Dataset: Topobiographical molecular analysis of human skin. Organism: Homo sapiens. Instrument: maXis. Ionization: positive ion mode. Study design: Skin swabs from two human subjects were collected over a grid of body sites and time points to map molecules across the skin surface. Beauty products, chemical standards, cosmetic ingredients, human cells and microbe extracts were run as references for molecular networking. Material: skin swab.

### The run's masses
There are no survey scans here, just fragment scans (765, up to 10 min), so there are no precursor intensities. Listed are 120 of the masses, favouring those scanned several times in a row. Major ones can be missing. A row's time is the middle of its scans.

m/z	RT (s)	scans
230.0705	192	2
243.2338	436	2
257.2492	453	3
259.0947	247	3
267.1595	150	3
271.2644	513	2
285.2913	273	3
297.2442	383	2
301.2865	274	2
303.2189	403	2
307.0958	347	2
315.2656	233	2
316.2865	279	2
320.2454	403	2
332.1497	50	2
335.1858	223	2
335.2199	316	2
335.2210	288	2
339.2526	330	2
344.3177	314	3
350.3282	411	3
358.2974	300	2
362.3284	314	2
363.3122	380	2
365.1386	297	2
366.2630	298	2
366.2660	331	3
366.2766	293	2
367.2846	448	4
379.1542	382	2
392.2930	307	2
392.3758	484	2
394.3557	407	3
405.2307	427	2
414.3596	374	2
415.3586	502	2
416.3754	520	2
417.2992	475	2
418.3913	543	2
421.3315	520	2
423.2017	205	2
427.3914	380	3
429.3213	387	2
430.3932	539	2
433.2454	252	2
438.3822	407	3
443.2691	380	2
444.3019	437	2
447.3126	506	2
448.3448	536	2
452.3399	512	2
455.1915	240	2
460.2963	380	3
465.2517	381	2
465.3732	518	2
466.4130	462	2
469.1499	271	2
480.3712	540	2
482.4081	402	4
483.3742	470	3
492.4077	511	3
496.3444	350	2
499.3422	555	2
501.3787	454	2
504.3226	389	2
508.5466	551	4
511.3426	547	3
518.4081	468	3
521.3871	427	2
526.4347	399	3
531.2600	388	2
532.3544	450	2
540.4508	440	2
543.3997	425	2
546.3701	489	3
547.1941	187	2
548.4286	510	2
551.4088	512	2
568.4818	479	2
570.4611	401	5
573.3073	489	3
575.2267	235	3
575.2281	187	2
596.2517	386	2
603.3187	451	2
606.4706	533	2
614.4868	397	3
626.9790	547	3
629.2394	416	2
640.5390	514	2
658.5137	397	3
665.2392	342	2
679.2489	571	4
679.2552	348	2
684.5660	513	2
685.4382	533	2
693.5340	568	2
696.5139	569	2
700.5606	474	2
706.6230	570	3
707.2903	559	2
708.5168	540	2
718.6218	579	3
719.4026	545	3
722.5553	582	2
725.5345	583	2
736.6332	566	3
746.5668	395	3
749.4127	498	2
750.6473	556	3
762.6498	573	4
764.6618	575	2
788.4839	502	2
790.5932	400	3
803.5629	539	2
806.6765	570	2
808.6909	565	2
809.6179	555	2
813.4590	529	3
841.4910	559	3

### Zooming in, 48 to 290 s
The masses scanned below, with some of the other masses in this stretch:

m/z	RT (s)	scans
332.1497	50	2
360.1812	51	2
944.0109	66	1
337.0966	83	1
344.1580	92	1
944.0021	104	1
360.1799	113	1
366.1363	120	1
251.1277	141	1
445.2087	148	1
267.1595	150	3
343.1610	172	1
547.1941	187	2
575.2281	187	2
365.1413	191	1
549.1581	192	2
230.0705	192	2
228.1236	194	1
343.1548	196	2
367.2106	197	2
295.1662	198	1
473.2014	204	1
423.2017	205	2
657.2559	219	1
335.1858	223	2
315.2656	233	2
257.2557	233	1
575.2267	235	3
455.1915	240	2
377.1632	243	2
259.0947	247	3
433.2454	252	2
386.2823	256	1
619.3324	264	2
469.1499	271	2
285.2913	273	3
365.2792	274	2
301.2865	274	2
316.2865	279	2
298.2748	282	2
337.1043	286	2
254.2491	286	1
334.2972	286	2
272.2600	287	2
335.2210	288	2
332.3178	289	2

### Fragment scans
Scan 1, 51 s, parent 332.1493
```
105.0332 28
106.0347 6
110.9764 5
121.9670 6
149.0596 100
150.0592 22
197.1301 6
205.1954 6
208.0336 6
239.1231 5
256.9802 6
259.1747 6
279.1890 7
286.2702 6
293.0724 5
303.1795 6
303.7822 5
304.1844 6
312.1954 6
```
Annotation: Likely Diethylene glycol dibenzoate, O=C(OCCOCCOC(=O)c1ccccc1)c1ccccc1 (C18H18O5, [M+NH4]+). Estimated probability 0.84. Class: Benzene and substituted derivatives. This scan alone may not settle the call.
Annotated peaks: 105.0332: C7H5O+ benzoyl; 149.0596: C9H9O2+ (*CCOC(=O)c1ccccc1); 197.1301: C15H17+
Chance of each structure for C18H18O5 [M+NH4]+: Diethylene glycol dibenzoate, O=C(OCCOCCOC(=O)c1ccccc1)c1ccccc1: 0.84; not listed: 0.16

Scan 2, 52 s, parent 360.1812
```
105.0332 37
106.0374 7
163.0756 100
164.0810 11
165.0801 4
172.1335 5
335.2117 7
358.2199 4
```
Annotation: [M+NH4]+ of C20H22O5; probably Di(propylene glycol) dibenzoate, CC(COCC(C)OC(=O)c1ccccc1)OC(=O)c1ccccc1 or a near isomer. Estimated probability 0.80. Class: Benzene and substituted derivatives.
Annotated peaks: 105.0332: C7H5O+; 163.0756: C10H11O2+; 172.1335: C9H18NO2+
Chance of each structure for C20H22O5 [M+NH4]+: Di(propylene glycol) dibenzoate, CC(COCC(C)OC(=O)c1ccccc1)OC(=O)c1ccccc1: 0.30; 2-(2-benzoyloxypropoxy)propyl benzoate, CC(COC(=O)c1ccccc1)OCC(C)OC(=O)c1ccccc1: 0.14; 2-(1-benzoyloxypropan-2-yloxy)propyl benzoate, CC(COC(=O)c1ccccc1)OC(C)COC(=O)c1ccccc1: 0.06; 3-(3-benzoyloxypropoxy)propyl benzoate, O=C(OCCCOCCCOC(=O)c1ccccc1)c1ccccc1: 0.04; not listed: 0.46

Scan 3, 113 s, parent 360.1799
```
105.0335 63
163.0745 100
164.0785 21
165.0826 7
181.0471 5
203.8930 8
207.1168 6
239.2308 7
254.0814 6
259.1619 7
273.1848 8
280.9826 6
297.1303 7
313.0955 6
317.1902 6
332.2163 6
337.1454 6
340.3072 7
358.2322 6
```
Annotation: Best ion formula, uncertain: C20H26NO5+. This scan alone may not settle the call. Estimated probability 0.82.
Annotated peaks: 105.0335: C7H5O+; 163.0745: C10H11O2+; 181.0471: C9H9O4+; 207.1168: C16H15+; 273.1848: C18H25O2+ loss of C2HNO3

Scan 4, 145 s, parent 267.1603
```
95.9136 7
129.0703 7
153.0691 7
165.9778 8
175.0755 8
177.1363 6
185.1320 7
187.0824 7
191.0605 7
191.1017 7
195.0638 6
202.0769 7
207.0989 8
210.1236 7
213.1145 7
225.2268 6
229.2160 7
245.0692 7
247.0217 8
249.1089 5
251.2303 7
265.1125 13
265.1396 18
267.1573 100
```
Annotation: Best ion formula, uncertain: C15H23O4+. This scan alone may not settle the call.

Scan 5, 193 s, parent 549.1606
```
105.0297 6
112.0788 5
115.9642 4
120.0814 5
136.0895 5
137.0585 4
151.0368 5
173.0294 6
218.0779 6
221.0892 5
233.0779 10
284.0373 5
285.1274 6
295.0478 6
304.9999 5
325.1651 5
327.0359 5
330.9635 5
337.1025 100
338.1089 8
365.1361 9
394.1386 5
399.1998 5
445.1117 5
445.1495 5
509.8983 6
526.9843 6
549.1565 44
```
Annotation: [M+Na]+ of C24H30O13; a weak lead is COc1cc(C(=O)OCC2OC(Oc3cc(OC)c(OC)c(OC)c3)C(O)C(O)C2O)cc(OC)c1O or something close to it. Another ion of the same compound would help confirm this. Estimated probability 0.51.
Annotated peaks: 105.0297: C5H6NaO+; 137.0585: C8H9O2+; 325.1651: C17H25O6+; 327.0359: C13H11O10+; 337.1025: C18H18NaO5+; 549.1565: precursor

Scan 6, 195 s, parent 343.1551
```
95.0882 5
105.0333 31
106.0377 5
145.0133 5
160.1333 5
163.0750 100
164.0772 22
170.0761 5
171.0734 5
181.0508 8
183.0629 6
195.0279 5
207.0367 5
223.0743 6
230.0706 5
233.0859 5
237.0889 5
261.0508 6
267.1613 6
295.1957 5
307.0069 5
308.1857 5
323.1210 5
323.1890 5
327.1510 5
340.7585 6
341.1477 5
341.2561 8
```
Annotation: [M+H]+ of C20H22O5; best candidate, uncertain: Di(propylene glycol) dibenzoate, CC(COCC(C)OC(=O)c1ccccc1)OC(=O)c1ccccc1. Estimated probability 0.52.
Annotated peaks: 105.0333: C7H5O+; 145.0133: C5H5O5+; 163.0750: C10H11O2+; 183.0629: C9H11O4+; 195.0279: C9H7O5+; 223.0743: C15H11O2+; 237.0889: C16H13O2+
Chance of each structure for C20H22O5 [M+H]+: Di(propylene glycol) dibenzoate, CC(COCC(C)OC(=O)c1ccccc1)OC(=O)c1ccccc1: 0.52; 2-(2-benzoyloxypropoxy)propyl benzoate, CC(COC(=O)c1ccccc1)OCC(C)OC(=O)c1ccccc1: 0.08; 3-(3-benzoyloxypropoxy)propyl benzoate, O=C(OCCCOCCCOC(=O)c1ccccc1)c1ccccc1: 0.06; not listed: 0.34

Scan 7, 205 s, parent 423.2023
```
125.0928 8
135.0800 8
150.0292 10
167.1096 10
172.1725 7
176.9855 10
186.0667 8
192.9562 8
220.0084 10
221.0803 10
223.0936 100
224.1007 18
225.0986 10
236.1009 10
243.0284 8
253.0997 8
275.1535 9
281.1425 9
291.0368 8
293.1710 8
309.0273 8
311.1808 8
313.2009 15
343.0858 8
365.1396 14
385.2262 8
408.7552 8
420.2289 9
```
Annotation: Best ion formula, uncertain: C20H32NaO8+. This scan alone may not settle the call. Estimated probability 0.65.
Annotated peaks: 125.0928: C6H14NaO+; 135.0800: C9H11O+; 221.0803: C12H13O4+; 313.2009: C17H29O5+

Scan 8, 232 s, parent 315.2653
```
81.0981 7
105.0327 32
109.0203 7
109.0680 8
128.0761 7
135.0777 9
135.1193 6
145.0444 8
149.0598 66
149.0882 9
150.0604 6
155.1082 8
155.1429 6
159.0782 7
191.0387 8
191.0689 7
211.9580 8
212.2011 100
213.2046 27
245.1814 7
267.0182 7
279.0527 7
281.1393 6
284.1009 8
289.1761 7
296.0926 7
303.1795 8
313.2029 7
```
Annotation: The ion is C17H35N2O3+. This scan alone may not settle the call. Estimated probability 0.94.
Annotated peaks: 105.0327: C7H5O+; 149.0598: C9H9O2+; 155.1429: C10H19O+; 159.0782: C11H11O+; 212.2011: C13H26NO+
Chance of each structure for C17H34N2O3 [M+H]+: 2-[3-(decanoylamino)propyl-dimethylazaniumyl]acetate, CCCCCCCCCC(=O)NCCC[N+](C)(C)CC(=O)[O-]: 0.43; not listed: 0.57

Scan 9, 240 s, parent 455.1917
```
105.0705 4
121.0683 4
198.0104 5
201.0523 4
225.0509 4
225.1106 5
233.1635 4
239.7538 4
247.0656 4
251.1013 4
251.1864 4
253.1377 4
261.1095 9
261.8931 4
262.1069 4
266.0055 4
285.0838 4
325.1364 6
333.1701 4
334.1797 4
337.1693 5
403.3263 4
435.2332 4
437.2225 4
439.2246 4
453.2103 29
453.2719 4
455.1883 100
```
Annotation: Best ion formula, uncertain: C20H32NaO10+. Another ion of the same compound would help confirm this.

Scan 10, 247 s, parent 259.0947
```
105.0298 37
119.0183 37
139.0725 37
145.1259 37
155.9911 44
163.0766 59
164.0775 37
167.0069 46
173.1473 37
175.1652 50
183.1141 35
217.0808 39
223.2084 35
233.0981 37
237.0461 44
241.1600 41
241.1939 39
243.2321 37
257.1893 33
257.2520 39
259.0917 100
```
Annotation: Best ion formula, uncertain: C13H16NaO4+. Another ion of the same compound would help confirm this. Some main peaks are unassigned, so the spectrum may be mixed.

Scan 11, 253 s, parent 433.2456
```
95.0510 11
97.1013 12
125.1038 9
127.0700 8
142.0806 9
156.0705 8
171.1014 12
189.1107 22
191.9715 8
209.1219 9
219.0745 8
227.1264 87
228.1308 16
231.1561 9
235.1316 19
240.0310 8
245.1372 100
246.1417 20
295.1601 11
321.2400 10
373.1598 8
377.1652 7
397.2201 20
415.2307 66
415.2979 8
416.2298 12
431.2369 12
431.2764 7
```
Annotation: Best ion formula, uncertain: C21H37O9+.
Annotated peaks: 97.1013: C7H13+; 171.1014: C9H15O3+; 189.1107: C9H17O4+; 227.1264: C12H19O4+; 231.1561: C12H23O4+; 235.1316: C14H19O3+; 245.1372: C12H21O5+; 321.2400: C20H33O3+; 397.2201: C21H33O7+ loss of 2 H2O; 415.2307: C21H35O8+ loss of H2O

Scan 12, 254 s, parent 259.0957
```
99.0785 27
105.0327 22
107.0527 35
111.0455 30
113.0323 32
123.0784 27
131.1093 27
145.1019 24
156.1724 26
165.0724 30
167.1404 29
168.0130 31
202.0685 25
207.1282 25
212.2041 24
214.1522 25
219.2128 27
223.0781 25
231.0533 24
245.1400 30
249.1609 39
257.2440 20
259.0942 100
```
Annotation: Best ion formula, uncertain: C13H16NaO4+. Another ion of the same compound would help confirm this. Some main peaks are unassigned, so the spectrum may be mixed.

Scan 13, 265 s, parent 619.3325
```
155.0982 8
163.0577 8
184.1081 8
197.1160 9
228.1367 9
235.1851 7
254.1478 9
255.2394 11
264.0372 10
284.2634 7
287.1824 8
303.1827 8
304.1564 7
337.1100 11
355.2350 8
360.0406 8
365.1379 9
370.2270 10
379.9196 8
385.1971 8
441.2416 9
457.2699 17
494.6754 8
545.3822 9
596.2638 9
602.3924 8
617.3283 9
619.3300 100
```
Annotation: Best ion formula, uncertain: C28H52NaO13+. Another ion of the same compound would help confirm this. Estimated probability 0.61.
Annotated peaks: 163.0577: C6H11O5+; 441.2416: C21H38NaO8+; 457.2699: C22H42NaO8+

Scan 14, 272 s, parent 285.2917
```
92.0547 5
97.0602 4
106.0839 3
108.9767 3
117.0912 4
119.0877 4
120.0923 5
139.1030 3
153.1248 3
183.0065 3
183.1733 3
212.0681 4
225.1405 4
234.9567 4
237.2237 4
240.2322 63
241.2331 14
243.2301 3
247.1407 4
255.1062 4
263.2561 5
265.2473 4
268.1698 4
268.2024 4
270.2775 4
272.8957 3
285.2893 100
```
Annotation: Best ion formula, uncertain: C17H37N2O+. This scan alone may not settle the call. Estimated probability 0.71.
Annotated peaks: 153.1248: C10H17O+; 183.1733: C12H23O+; 240.2322: C15H30NO+ loss of C2H7N; 285.2893: precursor
Chance of each structure for C17H36N2O [M+H]+: N-[2-(dimethylamino)ethyl]tridecanamide, CCCCCCCCCCCCC(=O)NCCN(C)C: 0.09; N-[3-(Dimethylamino)propyl]dodecanamide, CCCCCCCCCCCC(=O)NCCCN(C)C: 0.08; N-[3-(ethylamino)propyl]dodecanamide, CCCCCCCCCCCC(=O)NCCCNCC: 0.04; not listed: 0.79

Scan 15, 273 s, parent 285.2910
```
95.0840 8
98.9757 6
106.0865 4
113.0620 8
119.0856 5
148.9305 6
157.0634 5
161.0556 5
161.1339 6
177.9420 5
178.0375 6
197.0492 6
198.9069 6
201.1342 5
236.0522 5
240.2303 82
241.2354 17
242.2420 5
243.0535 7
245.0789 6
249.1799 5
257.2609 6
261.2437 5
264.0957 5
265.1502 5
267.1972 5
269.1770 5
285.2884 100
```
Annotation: C17H37N2O+; most likely C17H36N2O as [M+H]+. No structure assigned. Estimated probability 0.79.
Annotated peaks: 95.0840: C7H11+; 119.0856: C9H11+; 240.2303: C15H30NO+ loss of C2H7N; 285.2884: precursor

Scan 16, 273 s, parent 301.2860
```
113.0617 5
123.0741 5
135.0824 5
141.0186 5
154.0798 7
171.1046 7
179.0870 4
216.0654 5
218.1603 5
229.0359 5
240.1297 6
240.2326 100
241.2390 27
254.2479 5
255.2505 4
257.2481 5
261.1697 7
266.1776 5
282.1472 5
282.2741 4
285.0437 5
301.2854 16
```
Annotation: C17H37N2O2+; most likely C17H36N2O2 as [M+H]+. No structure assigned. This scan alone may not settle the call. Estimated probability 0.88.
Annotated peaks: 240.2326: C15H30NO+ loss of C2H7NO; 254.2479: C16H32NO+ loss of CH5NO; 257.2481: C16H33O2+ loss of CH4N2; 301.2854: precursor
Chance of each structure for C17H36N2O2 [M+H]+: lauramidopropyl dimethylamine oxide, CCCCCCCCCCCC(=O)NCCC[N+](C)(C)[O-]: 0.40; not listed: 0.60

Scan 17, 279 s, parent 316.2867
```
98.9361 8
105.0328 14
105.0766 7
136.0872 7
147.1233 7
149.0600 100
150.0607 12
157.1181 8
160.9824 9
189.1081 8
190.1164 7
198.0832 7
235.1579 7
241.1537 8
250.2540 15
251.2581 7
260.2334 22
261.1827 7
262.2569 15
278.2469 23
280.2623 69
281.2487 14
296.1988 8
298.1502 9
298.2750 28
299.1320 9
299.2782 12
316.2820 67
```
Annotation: Best ion formula, uncertain: C18H38NO3+.

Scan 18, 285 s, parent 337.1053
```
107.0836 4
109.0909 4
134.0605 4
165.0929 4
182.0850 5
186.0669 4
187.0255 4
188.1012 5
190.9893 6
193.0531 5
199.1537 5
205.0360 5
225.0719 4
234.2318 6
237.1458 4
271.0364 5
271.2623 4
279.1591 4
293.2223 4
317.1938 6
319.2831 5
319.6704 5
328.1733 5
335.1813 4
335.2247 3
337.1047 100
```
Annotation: Best ion formula, uncertain: C18H18NaO5+. Another ion of the same compound would help confirm this.

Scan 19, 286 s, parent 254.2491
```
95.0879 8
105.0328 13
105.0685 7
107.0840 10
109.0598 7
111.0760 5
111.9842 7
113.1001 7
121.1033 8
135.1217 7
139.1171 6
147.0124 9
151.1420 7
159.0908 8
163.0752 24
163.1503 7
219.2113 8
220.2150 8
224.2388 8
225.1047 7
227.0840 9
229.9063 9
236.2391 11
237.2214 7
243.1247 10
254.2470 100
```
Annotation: Best ion formula, uncertain: C16H32NO+.

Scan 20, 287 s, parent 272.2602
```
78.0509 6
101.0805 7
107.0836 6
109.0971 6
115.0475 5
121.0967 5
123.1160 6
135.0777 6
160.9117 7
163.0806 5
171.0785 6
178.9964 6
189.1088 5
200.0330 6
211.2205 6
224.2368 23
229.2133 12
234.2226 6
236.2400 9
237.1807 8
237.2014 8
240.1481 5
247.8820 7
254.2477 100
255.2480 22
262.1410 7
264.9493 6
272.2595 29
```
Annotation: Best ion formula, uncertain: C16H34NO2+. Estimated probability 0.82.
Annotated peaks: 107.0836: C8H11+; 123.1160: C9H15+; 224.2368: C15H30N+ loss of CH4O2; 229.2133: C14H29O2+ loss of C2H5N; 254.2477: C16H32NO+ loss of H2O; 272.2595: precursor

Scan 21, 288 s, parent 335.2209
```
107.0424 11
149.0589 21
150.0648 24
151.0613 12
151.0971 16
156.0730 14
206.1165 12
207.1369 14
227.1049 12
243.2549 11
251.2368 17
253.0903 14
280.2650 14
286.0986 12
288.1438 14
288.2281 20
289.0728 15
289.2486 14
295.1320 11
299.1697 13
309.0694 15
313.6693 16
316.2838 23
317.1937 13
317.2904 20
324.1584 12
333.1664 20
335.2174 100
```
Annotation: Best ion formula, uncertain: C20H31O4+. This scan alone may not settle the call. Some main peaks are unassigned, so the spectrum may be mixed.

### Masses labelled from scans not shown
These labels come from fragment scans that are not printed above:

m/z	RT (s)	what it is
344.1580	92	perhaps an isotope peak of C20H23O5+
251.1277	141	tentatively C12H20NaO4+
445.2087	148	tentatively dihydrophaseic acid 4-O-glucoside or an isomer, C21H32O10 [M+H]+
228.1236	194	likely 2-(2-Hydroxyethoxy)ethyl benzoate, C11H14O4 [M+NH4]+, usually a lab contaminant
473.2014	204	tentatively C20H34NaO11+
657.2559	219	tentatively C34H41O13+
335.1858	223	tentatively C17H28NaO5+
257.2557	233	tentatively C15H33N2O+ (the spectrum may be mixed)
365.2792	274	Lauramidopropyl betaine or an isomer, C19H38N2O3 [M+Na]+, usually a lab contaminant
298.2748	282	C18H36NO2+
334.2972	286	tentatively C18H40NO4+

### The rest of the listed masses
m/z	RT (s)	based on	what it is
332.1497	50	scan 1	likely Diethylene glycol dibenzoate, C18H18O5 [M+NH4]+, usually a lab contaminant
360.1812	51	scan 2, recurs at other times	likely Di(propylene glycol) dibenzoate or an isomer, C20H22O5 [M+NH4]+, usually a lab contaminant (perhaps background, or a peak's tail)
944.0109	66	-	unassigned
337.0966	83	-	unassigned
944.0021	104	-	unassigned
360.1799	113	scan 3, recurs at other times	tentatively C20H26NO5+ (perhaps background, or a peak's tail)
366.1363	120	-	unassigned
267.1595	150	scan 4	tentatively C15H23O4+
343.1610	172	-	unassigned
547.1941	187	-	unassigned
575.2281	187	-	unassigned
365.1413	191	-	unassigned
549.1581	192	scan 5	tentatively COc1cc(C(=O)OCC2OC(Oc3cc(OC)c(OC)c(OC)c3)C(O)C(O)C2O)cc(OC)c1O or an isomer, C24H30O13 [M+Na]+
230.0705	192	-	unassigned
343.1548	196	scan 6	tentatively Di(propylene glycol) dibenzoate, C20H22O5 [M+H]+, usually a lab contaminant
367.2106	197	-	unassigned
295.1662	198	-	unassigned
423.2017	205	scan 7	tentatively C20H32NaO8+
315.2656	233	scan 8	probably C17H35N2O3+
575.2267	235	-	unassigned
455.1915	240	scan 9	tentatively C20H32NaO10+
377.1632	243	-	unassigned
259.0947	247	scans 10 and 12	tentatively C13H16NaO4+ (the spectrum may be mixed)
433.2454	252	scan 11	tentatively C21H37O9+
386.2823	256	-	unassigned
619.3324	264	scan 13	tentatively C28H52NaO13+
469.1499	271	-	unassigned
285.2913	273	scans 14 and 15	probably C17H36N2O [M+H]+
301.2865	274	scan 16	probably C17H36N2O2 [M+H]+
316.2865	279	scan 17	tentatively C18H38NO3+
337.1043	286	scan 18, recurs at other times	tentatively C18H18NaO5+ (perhaps background, or a peak's tail)
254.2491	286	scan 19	tentatively C16H32NO+
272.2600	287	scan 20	tentatively C16H34NO2+
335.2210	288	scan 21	tentatively C20H31O4+ (the spectrum may be mixed)
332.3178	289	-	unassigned